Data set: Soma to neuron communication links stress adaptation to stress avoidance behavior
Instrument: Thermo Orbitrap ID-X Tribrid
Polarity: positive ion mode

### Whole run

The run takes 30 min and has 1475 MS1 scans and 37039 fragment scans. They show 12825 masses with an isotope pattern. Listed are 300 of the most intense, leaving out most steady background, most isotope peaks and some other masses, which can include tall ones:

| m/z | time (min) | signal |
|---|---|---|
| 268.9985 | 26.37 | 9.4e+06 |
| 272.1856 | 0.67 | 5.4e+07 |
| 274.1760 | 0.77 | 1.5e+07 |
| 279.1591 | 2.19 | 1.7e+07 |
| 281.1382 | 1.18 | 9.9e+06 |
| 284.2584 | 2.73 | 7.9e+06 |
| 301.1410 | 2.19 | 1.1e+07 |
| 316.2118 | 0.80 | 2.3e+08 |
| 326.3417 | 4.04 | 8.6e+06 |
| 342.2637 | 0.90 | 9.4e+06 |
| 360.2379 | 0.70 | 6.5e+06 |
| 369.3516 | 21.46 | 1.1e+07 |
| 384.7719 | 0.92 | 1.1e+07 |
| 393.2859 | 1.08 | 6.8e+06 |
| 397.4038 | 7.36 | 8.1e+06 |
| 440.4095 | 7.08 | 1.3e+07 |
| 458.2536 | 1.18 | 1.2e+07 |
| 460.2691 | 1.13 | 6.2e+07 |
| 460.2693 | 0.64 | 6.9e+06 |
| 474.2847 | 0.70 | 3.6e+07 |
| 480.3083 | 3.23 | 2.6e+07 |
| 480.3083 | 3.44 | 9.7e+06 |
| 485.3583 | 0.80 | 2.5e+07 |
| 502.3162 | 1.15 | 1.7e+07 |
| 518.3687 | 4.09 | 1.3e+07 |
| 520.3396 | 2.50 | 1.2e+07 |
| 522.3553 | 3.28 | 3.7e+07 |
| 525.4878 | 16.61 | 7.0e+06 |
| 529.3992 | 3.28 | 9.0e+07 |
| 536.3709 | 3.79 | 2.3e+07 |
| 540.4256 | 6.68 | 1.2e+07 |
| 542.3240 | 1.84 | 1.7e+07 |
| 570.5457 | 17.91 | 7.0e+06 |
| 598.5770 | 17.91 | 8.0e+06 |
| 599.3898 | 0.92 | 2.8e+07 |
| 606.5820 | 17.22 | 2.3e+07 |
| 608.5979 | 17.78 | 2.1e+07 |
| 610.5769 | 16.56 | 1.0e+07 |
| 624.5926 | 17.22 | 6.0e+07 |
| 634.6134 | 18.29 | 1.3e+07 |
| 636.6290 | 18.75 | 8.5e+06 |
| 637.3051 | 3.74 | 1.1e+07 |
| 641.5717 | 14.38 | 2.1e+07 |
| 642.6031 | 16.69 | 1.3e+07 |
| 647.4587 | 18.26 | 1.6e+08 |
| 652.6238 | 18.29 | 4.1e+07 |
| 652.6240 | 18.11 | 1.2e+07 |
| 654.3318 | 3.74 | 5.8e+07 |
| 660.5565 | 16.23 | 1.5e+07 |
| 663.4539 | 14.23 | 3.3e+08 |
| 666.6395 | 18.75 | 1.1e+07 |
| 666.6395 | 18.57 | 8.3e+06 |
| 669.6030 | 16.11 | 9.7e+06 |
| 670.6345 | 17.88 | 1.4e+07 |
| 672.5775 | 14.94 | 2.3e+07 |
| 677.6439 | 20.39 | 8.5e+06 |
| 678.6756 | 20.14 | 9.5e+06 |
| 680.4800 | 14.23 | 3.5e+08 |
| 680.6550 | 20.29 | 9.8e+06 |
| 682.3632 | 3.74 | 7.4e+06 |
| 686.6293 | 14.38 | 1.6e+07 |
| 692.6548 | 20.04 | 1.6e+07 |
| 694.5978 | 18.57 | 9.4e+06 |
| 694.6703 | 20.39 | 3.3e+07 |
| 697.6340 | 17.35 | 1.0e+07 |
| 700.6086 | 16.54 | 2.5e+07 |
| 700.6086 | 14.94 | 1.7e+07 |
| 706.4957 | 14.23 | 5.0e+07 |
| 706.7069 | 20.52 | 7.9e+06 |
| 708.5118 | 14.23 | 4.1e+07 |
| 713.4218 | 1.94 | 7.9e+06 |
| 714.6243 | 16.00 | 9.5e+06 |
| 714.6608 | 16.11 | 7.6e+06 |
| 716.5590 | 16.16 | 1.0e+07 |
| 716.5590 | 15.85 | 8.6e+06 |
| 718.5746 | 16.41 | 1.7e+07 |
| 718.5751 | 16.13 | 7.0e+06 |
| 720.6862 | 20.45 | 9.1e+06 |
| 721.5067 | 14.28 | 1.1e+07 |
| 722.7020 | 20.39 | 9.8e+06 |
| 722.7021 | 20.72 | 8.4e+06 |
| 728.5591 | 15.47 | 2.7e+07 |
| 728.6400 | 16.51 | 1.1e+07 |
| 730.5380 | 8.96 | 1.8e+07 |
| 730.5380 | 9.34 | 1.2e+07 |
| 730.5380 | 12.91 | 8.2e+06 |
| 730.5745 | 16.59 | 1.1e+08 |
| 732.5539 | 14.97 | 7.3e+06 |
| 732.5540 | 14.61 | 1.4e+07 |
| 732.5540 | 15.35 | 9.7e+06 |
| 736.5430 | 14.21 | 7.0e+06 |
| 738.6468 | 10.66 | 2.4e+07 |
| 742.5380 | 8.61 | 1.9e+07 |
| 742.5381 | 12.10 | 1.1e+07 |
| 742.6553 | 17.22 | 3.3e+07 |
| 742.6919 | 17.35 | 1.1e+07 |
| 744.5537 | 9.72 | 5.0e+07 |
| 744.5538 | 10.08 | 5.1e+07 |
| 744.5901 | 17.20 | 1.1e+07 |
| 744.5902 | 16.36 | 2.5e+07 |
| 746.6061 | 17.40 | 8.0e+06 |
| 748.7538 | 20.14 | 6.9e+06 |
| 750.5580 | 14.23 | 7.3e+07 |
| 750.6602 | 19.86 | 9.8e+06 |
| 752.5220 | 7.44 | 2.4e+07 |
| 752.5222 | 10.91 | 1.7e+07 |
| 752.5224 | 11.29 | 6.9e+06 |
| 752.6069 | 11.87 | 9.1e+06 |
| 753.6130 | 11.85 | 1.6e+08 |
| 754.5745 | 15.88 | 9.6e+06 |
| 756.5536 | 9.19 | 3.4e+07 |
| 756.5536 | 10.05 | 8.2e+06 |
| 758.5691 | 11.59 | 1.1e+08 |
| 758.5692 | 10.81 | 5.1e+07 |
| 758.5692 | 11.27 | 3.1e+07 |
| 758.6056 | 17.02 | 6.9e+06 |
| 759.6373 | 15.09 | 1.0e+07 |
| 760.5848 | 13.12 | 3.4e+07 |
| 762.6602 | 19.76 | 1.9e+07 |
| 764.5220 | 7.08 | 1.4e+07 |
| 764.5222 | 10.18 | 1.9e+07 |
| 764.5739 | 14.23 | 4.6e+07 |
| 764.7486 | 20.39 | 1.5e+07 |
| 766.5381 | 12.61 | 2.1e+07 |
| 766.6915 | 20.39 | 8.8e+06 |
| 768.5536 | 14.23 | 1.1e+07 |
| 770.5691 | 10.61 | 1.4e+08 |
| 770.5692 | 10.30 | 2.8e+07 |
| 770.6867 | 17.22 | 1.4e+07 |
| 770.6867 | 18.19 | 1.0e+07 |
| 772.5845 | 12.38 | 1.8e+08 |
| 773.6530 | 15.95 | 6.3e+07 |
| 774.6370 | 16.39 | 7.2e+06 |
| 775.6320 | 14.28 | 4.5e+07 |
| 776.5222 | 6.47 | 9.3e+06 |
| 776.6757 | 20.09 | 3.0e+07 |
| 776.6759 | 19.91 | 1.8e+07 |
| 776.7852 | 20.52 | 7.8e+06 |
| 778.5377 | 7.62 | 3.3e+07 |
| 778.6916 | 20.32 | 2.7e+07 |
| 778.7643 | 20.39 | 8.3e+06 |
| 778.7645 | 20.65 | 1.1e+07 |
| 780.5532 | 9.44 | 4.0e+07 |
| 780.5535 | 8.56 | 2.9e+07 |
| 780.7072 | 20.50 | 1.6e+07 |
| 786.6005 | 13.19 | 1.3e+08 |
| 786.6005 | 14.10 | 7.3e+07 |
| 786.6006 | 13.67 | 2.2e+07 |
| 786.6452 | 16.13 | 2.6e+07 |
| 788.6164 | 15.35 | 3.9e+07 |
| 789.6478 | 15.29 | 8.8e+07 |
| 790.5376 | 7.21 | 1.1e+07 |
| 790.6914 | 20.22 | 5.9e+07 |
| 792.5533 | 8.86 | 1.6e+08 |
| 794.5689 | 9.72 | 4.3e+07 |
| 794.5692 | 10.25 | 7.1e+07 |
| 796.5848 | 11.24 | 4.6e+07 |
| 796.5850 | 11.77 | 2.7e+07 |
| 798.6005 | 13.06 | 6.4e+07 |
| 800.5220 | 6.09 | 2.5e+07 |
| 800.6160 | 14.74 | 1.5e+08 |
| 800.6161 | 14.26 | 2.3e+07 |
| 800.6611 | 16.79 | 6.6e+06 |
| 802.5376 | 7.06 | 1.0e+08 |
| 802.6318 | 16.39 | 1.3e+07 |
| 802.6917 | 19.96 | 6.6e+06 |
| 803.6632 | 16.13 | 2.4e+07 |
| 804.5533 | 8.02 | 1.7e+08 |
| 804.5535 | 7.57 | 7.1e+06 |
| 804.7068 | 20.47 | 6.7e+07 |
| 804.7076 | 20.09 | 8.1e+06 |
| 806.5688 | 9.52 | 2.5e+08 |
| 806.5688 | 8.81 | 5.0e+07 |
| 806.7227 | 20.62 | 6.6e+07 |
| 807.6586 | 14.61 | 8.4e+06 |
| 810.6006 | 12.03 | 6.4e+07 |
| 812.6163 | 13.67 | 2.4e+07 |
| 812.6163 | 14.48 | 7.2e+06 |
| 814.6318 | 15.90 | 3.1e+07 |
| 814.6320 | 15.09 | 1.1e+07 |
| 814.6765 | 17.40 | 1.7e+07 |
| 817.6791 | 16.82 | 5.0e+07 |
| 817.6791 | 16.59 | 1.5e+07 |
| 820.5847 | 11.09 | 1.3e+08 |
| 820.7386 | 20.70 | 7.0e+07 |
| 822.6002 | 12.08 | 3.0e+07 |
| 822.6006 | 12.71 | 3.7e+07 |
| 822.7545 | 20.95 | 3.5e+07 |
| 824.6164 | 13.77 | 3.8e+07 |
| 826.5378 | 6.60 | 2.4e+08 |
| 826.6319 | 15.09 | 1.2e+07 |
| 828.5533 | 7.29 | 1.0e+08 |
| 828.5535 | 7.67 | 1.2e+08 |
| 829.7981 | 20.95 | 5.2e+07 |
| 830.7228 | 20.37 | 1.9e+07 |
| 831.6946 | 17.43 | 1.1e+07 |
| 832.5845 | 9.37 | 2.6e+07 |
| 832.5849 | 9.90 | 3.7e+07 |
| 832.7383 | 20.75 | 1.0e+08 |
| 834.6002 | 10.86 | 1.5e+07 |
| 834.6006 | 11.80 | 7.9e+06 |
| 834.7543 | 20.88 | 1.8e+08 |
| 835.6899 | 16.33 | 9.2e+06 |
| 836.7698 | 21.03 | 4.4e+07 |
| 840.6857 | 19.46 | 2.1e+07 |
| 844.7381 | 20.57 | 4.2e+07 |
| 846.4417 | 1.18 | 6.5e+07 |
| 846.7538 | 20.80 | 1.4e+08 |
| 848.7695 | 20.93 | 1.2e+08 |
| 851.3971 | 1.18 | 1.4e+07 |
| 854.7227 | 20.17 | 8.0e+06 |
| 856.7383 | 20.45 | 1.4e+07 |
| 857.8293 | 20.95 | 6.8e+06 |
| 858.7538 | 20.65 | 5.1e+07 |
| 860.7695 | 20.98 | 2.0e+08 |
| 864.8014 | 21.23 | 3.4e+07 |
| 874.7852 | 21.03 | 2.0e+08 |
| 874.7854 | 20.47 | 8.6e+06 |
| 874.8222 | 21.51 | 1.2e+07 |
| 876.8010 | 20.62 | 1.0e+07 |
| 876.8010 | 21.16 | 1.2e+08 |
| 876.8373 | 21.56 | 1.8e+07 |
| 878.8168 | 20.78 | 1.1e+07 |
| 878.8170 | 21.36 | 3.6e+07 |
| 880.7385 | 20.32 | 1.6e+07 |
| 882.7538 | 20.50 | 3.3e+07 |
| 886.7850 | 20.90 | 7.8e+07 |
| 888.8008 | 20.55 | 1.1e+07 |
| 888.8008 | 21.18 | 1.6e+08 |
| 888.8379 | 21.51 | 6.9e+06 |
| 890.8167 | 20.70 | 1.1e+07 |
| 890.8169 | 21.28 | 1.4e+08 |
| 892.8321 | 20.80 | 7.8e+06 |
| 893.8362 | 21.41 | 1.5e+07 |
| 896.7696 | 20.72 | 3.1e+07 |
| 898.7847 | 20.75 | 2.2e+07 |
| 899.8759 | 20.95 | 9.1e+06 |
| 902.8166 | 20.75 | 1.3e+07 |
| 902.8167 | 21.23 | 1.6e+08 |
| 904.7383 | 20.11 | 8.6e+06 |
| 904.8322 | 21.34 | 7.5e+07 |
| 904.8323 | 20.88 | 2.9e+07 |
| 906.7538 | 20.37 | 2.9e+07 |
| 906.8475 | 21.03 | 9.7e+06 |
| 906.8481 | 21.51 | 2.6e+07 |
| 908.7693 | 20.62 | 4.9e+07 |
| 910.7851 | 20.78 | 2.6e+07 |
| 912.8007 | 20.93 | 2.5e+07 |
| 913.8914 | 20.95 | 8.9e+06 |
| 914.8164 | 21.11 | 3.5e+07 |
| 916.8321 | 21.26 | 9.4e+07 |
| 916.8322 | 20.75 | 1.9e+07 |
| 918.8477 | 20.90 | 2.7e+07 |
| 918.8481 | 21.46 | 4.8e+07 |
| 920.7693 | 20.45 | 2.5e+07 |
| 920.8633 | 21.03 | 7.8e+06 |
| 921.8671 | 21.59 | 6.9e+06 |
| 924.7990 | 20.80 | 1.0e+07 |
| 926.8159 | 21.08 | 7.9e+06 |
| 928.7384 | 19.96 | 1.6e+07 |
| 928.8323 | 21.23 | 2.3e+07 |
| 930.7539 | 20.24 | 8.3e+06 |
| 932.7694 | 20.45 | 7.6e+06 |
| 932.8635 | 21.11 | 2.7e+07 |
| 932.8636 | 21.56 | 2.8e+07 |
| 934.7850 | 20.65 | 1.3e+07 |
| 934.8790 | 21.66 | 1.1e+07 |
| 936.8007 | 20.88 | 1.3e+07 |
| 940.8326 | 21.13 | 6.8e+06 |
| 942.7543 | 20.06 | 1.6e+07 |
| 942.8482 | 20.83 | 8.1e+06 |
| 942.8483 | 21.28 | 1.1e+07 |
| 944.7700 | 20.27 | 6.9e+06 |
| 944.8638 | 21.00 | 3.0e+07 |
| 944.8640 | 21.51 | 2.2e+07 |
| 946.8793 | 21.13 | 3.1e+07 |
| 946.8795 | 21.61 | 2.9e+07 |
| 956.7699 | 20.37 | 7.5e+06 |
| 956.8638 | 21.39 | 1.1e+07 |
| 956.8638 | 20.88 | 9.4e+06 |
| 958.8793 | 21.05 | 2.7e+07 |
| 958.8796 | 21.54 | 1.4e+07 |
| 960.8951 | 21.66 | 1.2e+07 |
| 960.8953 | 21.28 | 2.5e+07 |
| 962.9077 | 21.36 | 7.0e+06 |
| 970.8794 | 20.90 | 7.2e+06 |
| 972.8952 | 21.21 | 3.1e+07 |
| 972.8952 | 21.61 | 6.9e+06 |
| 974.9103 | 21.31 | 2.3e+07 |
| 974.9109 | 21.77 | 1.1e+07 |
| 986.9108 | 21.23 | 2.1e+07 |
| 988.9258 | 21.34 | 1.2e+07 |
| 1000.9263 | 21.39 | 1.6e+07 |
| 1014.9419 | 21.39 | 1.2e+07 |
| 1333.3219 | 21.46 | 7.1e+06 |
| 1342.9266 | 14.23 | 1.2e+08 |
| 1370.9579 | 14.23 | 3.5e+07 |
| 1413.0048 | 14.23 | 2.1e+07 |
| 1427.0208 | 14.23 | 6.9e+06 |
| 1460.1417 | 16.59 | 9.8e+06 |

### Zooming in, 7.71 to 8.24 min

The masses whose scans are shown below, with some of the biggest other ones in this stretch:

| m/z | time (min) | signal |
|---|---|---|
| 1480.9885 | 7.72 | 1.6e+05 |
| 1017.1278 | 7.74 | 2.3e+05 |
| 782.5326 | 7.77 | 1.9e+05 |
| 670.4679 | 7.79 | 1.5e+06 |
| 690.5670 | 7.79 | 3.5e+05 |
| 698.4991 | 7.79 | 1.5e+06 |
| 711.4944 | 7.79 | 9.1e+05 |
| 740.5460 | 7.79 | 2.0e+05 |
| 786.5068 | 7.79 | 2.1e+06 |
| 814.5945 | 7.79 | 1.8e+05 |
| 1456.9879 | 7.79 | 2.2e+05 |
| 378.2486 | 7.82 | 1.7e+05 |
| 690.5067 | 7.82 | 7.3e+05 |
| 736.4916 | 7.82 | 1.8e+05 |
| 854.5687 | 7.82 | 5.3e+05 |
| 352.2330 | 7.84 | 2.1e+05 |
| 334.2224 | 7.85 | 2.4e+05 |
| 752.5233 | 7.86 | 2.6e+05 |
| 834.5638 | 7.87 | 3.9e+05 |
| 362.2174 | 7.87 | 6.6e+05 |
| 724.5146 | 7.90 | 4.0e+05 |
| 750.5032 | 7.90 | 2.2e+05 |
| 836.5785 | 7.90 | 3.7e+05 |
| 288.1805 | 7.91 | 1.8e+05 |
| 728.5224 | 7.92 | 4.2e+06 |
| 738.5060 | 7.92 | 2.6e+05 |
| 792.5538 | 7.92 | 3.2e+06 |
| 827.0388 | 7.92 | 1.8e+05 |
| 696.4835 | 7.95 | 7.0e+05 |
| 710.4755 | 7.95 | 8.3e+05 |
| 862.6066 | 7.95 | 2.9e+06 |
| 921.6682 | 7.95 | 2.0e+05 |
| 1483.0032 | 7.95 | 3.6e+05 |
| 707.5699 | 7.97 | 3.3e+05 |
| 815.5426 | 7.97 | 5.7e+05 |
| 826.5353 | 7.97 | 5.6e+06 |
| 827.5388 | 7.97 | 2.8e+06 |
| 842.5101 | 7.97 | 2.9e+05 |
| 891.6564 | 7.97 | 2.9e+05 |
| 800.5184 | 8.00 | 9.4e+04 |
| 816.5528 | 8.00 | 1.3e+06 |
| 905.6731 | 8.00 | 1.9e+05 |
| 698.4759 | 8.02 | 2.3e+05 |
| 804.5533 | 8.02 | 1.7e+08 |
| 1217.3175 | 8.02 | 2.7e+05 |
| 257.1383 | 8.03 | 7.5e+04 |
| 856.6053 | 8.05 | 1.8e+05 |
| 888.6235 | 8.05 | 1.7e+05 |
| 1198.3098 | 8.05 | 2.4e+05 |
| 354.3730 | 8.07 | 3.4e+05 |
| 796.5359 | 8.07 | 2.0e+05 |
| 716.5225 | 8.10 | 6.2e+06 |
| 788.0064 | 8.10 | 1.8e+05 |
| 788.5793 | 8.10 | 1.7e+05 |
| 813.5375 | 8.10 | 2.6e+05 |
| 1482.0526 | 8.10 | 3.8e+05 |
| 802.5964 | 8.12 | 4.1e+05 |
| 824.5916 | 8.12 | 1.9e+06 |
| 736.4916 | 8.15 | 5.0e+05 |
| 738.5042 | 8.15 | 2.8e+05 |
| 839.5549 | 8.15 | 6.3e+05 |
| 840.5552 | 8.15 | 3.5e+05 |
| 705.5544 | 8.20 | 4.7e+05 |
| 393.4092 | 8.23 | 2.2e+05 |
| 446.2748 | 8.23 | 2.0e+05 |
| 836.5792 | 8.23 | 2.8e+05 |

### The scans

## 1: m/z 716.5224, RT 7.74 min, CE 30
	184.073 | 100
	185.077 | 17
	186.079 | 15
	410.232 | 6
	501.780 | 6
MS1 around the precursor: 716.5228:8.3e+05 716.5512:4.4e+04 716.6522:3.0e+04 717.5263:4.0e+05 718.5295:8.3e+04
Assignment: Ion formula C39H75NO8P+; adduct and structure open. Likely class: Glycerophospholipids.
Peak assignments: 184.073 = C5H15NO4P+

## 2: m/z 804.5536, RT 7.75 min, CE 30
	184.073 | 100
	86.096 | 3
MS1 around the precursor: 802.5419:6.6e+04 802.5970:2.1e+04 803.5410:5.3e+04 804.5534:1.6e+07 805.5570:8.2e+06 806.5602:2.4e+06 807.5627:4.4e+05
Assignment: [M+H]+ of PC 38:7, C46H78NO8P.
Peak assignments: 184.073 = C5H15NO4P+

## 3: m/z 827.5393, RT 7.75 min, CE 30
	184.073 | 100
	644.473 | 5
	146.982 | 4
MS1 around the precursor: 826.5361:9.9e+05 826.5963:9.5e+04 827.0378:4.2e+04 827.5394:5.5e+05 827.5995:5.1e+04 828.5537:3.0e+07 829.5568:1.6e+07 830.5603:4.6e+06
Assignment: Ion formula C46H78NNaO8P+; adduct and structure open. The selected precursor is its M+1 isotope peak.

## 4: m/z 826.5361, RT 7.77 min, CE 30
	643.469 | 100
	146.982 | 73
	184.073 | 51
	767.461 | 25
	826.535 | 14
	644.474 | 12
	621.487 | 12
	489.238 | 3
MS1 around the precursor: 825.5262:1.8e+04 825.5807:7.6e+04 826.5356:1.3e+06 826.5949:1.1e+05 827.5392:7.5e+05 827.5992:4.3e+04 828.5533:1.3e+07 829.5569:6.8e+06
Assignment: Appears at about the same time as scan 2, and together they fit one molecule, C46H78NO8P, as [M+H]+ there and [M+Na]+ here. So this ion is probably C46H78NNaO8P+.
Peak assignments: 826.535 = precursor; 767.461 = C43H69NaO8P+ (loss of C3H9N); 621.487 = C41H65O4+; 146.982 = C2H5NaO4P+

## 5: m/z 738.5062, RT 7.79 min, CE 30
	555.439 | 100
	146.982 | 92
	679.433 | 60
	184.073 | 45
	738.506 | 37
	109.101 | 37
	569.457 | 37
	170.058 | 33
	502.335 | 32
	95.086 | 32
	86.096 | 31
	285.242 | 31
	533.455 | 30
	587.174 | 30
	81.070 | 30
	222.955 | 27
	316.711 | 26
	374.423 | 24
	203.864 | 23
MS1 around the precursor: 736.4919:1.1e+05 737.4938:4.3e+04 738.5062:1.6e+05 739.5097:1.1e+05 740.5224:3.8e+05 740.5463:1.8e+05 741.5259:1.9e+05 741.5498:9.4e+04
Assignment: Tentative composition C41H73NO8P+.
Peak assignments: 738.506 = precursor; 679.433 = C38H64O8P+ (loss of C3H9N); 569.457 = C37H61O4+; 533.455 = C34H61O4+; 285.242 = C17H33O3+; 184.073 = C5H15NO4P+; 170.058 = C4H13NO4P+; 109.101 = C8H13+; 95.086 = C7H11+; 86.096 = C5H12N+; 81.070 = C6H9+

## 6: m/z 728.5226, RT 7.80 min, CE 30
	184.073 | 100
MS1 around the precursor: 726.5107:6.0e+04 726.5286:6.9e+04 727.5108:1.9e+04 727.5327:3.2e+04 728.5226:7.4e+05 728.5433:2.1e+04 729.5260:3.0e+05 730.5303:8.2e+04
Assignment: Likely formula C40H74NO8P ([M+H]+, ion C40H75NO8P+). Likely class: Glycerophospholipids.
Peak assignments: 184.073 = C5H15NO4P+

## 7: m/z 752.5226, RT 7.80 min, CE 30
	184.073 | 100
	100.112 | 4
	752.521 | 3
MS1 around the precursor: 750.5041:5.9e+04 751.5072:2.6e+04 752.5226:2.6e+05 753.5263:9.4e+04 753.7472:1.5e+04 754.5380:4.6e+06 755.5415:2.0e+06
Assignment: Level 3: PC 34:5 | C42H74NO8P | [M+H]+.
Peak assignments: 752.521 = precursor; 184.073 = C5H15NO4P+; 100.112 = C6H14N+

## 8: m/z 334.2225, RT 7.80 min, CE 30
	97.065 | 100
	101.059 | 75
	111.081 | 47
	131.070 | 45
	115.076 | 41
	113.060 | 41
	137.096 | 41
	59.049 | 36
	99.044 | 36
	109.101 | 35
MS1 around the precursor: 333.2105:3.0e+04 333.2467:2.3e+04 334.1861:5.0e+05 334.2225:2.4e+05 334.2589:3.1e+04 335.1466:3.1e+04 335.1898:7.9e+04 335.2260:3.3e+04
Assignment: Likely formula C16H28O6 ([M+NH4]+, ion C16H32NO6+). The spectrum may be mixed.
Peak assignments: 137.096 = C9H13O+; 131.070 = C6H11O3+; 115.076 = C6H11O2+; 113.060 = C6H9O2+; 111.081 = C7H11O+; 109.101 = C8H13+; 101.059 = C5H9O2+; 99.044 = C5H7O2+; 97.065 = C6H9O+; 59.049 = C3H7O+

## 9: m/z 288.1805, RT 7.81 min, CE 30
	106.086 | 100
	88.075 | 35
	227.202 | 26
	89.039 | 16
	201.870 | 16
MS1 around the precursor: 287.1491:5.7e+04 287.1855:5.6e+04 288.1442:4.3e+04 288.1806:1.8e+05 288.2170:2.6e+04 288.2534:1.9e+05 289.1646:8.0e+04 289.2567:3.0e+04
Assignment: Ion formula C14H26NO5+; adduct and structure open. This scan alone may not settle the call. The spectrum may be mixed.
Peak assignments: 106.086 = C4H12NO2+; 89.039 = C7H5+; 88.075 = C4H10NO+

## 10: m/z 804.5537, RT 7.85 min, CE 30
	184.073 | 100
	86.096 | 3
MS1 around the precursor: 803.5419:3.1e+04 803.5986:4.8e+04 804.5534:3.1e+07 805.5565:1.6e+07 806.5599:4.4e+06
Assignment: [M+H]+ of PC 38:7, C46H78NO8P.
Peak assignments: 184.073 = C5H15NO4P+

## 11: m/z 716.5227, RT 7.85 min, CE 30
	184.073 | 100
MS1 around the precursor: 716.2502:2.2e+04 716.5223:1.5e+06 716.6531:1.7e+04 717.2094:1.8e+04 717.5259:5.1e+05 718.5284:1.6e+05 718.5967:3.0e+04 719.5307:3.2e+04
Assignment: Likely formula C39H74NO8P ([M+H]+, ion C39H75NO8P+). Likely class: Glycerophospholipids.
Peak assignments: 184.073 = C5H15NO4P+

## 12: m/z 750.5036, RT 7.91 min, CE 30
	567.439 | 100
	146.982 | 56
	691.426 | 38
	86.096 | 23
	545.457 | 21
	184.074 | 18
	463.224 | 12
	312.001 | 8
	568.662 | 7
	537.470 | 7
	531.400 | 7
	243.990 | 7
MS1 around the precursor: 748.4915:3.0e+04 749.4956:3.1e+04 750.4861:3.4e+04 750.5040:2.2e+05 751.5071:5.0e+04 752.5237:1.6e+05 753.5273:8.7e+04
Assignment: Likely formula C40H74NO8P ([M+Na]+, ion C40H74NNaO8P+). Likely class: Glycerophospholipids.
Peak assignments: 567.439 = C37H59O4+; 531.400 = C31H56NaO5+; 146.982 = C2H5NaO4P+; 86.096 = C5H12N+

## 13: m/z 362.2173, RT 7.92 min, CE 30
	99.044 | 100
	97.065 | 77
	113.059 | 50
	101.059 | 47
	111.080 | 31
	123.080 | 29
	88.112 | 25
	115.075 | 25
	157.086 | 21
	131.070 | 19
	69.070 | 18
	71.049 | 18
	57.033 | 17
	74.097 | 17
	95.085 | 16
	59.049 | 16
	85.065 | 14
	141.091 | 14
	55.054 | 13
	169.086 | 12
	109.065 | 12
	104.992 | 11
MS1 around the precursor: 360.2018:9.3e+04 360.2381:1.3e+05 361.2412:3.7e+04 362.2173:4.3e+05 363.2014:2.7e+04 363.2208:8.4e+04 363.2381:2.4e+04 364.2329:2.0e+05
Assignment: Ion formula C17H32NO7+; adduct and structure open.
Peak assignments: 169.086 = C9H13O3+; 157.086 = C8H13O3+; 141.091 = C8H13O2+; 131.070 = C6H11O3+; 123.080 = C8H11O+; 115.075 = C6H11O2+; 113.059 = C6H9O2+; 111.080 = C7H11O+; 109.065 = C7H9O+; 101.059 = C5H9O2+; 99.044 = C5H7O2+; 97.065 = C6H9O+; 95.085 = C7H11+; 85.065 = C5H9O+; 71.049 = C4H7O+; 69.070 = C5H9+; 59.049 = C3H7O+; 57.033 = C3H5O+; 55.054 = C4H7+

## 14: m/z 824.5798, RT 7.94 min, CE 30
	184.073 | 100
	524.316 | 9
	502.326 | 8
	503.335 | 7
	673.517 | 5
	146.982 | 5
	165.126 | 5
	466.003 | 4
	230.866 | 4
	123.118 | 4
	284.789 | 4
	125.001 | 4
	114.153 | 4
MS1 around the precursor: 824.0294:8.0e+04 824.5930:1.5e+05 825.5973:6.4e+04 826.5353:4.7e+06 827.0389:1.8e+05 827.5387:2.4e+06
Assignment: [M+H]+ of PC 38:5;O, C46H82NO9P.
Peak assignments: 184.073 = C5H15NO4P+

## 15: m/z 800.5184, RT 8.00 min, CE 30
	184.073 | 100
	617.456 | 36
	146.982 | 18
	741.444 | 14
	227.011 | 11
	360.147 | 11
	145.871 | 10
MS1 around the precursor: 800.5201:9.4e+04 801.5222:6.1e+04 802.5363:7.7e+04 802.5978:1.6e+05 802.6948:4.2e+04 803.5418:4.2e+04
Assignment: Ion formula C44H76NNaO8P+; adduct and structure open. Likely class: Glycerophospholipids.
Peak assignments: 741.444 = C41H67NaO8P+ (loss of C3H9N); 617.456 = C41H61O4+; 146.982 = C2H5NaO4P+

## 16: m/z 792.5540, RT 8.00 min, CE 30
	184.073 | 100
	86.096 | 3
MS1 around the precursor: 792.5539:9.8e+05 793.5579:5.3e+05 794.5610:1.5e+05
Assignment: Tentative composition C45H79NO8P+.
Peak assignments: 184.073 = C5H15NO4P+

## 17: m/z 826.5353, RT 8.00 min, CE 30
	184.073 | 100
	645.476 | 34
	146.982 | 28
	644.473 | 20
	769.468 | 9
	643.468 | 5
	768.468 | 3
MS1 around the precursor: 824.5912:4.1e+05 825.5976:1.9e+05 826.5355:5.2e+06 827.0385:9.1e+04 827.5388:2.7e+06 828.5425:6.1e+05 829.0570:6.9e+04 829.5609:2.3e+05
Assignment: This mass peaks at the same time as that of scan 2, and together they fit one molecule, C46H78NO8P, as [M+H]+ there and [M+Na]+ here. The ion is then C46H78NNaO8P+.
Peak assignments: 146.982 = C2H5NaO4P+

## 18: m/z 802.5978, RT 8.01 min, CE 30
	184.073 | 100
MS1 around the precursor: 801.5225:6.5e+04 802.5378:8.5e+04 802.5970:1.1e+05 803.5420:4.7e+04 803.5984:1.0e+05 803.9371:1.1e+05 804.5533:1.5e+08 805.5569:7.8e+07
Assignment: [M+H]+ of PC 36:2;O, C44H84NO9P.
Peak assignments: 184.073 = C5H15NO4P+

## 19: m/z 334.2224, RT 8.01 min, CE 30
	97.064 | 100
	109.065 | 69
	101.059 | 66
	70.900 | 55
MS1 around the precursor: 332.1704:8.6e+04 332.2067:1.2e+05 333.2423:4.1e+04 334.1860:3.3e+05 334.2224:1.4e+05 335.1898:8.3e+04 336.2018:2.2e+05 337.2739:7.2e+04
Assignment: Ion formula C16H32NO6+; adduct and structure open.
Peak assignments: 109.065 = C7H9O+; 101.059 = C5H9O2+; 97.064 = C6H9O+

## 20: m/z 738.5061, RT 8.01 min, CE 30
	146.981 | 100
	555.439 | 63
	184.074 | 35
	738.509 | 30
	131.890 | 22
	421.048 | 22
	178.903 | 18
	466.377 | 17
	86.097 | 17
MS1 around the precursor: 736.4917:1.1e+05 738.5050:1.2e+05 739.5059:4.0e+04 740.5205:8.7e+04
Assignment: Tentative composition C39H74NNaO8P+.
Peak assignments: 738.509 = precursor; 146.981 = C2H5NaO4P+; 86.097 = C5H12N+

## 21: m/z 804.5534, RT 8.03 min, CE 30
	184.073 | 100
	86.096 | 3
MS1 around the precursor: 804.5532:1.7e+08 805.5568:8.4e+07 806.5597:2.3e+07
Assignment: [M+H]+ of PC 38:7, C46H78NO8P.
Peak assignments: 184.073 = C5H15NO4P+

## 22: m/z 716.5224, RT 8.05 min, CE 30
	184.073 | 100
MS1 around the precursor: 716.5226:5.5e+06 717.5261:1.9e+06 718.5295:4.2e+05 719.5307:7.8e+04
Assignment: Likely formula C39H74NO8P ([M+H]+, ion C39H75NO8P+).
Peak assignments: 184.073 = C5H15NO4P+

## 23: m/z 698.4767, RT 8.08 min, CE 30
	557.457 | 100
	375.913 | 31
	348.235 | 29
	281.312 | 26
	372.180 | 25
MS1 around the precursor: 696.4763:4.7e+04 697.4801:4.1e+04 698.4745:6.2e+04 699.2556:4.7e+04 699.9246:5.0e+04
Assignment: phosphatidylethanolamine; PE 33:4; C38H68NO8P; [M+H]+.
Peak assignments: 557.457 = C36H61O4+; 372.180 = C21H26NO5+

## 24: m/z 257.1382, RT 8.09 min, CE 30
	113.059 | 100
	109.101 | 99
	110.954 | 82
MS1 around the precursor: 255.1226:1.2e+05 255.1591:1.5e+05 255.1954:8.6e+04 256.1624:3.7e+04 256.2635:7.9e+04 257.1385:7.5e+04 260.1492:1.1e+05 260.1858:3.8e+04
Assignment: Ion formula C13H21O5+; adduct and structure open. This ion alone may not settle the call.
Peak assignments: 113.059 = C6H9O2+; 109.101 = C8H13+

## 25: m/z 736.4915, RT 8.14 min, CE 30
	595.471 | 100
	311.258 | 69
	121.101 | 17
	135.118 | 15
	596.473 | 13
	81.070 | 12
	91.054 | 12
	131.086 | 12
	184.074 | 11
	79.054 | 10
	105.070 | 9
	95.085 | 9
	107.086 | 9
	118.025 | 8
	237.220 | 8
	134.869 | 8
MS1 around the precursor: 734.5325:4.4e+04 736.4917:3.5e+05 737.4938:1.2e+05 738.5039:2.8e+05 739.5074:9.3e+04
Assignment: Ion formula C41H71NO8P+; adduct and structure open. Likely class: Glycerophospholipids.
Peak assignments: 595.471 = C39H63O4+; 311.258 = C19H35O3+; 237.220 = C16H29O+; 184.074 = C5H15NO4P+; 135.118 = C10H15+; 131.086 = C10H11+; 121.101 = C9H13+; 107.086 = C8H11+; 105.070 = C8H9+; 95.085 = C7H11+; 91.054 = C7H7+; 81.070 = C6H9+; 79.054 = C6H7+

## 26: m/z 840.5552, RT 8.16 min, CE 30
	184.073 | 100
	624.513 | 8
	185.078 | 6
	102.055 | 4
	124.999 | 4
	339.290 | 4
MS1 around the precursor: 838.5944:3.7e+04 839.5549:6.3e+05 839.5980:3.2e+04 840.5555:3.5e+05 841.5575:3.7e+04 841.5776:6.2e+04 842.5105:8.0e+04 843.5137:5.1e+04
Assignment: Level 4: C49H79NO8P+.
Peak assignments: 624.513 = C44H66NO+; 184.073 = C5H15NO4P+; 102.055 = C4H8NO2+

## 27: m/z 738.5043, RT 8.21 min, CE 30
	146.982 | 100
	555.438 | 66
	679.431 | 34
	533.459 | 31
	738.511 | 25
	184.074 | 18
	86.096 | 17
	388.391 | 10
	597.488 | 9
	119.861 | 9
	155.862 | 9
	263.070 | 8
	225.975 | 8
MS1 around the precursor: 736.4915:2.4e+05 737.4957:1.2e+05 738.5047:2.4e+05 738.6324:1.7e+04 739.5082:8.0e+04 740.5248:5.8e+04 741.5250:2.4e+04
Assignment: Ion formula C39H74NNaO8P+; adduct and structure open. Likely class: Glycerophospholipids.
Peak assignments: 738.511 = precursor; 679.431 = C36H65NaO8P+ (loss of C3H9N); 533.459 = C37H59NO+•; 388.391 = C25H51NNa+; 225.975 = C4H5NO8P+; 146.982 = C2H5NaO4P+; 86.096 = C5H12N+

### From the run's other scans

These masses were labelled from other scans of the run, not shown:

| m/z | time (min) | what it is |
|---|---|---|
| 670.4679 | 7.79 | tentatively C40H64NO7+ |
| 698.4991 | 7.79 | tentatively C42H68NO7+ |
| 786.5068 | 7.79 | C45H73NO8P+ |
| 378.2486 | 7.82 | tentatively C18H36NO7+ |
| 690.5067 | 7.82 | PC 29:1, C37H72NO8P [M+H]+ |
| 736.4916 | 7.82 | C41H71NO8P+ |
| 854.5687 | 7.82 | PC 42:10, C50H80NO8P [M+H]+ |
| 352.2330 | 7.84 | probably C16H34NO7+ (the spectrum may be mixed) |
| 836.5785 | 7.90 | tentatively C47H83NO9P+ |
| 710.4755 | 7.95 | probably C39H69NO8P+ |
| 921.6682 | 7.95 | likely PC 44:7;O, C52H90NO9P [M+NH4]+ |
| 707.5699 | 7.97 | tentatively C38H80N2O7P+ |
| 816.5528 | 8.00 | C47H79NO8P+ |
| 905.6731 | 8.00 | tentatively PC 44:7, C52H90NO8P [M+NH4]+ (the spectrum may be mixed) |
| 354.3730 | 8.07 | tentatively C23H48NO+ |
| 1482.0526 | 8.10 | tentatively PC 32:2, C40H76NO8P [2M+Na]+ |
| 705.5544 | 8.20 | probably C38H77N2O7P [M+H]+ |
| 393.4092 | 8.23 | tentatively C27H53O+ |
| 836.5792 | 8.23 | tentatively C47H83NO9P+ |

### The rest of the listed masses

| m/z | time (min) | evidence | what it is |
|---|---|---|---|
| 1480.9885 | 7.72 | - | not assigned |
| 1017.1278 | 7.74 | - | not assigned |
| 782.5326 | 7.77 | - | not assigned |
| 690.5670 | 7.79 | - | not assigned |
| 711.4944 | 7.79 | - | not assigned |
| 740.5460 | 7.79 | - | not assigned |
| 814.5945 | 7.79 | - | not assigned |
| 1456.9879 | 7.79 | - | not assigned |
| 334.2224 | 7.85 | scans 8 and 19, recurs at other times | probably C16H28O6 [M+NH4]+ (the spectrum may be mixed) (perhaps background, or a peak's tail) |
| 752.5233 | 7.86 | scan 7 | PC 34:5, C42H74NO8P [M+H]+ |
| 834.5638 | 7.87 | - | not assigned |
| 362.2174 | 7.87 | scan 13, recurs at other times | C17H32NO7+ (perhaps background, or a peak's tail) |
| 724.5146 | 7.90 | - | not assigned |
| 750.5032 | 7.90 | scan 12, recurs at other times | probably C40H74NO8P [M+Na]+ (perhaps background, or a peak's tail) |
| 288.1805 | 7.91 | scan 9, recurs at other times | probably C14H26NO5+ (the spectrum may be mixed) (perhaps background, or a peak's tail) |
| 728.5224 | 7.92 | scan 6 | probably C40H74NO8P [M+H]+ |
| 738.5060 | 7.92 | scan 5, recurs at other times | tentatively C41H73NO8P+ (perhaps background, or a peak's tail) |
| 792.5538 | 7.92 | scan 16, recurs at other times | tentatively C45H79NO8P+ (perhaps background, or a peak's tail) |
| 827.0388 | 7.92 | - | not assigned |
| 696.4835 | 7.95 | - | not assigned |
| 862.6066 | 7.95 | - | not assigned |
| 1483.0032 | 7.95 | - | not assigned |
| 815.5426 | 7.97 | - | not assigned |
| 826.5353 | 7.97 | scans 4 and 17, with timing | probably [M+Na]+ of the molecule that gives 804.5533 (PC 38:7) |
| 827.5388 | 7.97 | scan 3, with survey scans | probably an isotope peak of 826.5353 |
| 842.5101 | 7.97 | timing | probably [M+K]+ of the molecule that gives 804.5533 (PC 38:7) |
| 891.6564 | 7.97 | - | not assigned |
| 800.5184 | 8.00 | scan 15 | C44H76NNaO8P+ |
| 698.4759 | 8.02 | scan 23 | PE 33:4, C38H68NO8P [M+H]+ |
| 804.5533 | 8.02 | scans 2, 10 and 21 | PC 38:7, C46H78NO8P [M+H]+ |
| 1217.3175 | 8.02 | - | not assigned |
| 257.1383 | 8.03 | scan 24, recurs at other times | probably C13H21O5+ (perhaps background, or a peak's tail) |
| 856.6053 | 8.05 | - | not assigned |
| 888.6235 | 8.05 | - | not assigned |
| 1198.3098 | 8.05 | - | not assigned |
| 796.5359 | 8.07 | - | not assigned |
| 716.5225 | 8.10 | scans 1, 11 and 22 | probably C39H74NO8P [M+H]+ |
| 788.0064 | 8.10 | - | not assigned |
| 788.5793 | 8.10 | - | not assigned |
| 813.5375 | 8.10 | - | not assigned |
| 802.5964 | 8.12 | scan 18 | PC 36:2;O, C44H84NO9P [M+H]+ |
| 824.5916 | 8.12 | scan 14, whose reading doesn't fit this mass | not assigned |
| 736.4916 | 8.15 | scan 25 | C41H71NO8P+ |
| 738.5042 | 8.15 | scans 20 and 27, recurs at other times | tentatively C39H74NNaO8P+ (perhaps background, or a peak's tail) |
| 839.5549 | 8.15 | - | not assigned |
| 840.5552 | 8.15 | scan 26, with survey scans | probably an isotope peak of 839.5549, and not the ion that its scan alone suggests |
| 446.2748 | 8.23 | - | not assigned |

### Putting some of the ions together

- At 8.02 min, 3 masses probably come from one molecule, PC 38:7 (C46H78NO8P): 804.5533 [M+H]+, 826.5353 [M+Na]+ and 842.5101 [M+K]+.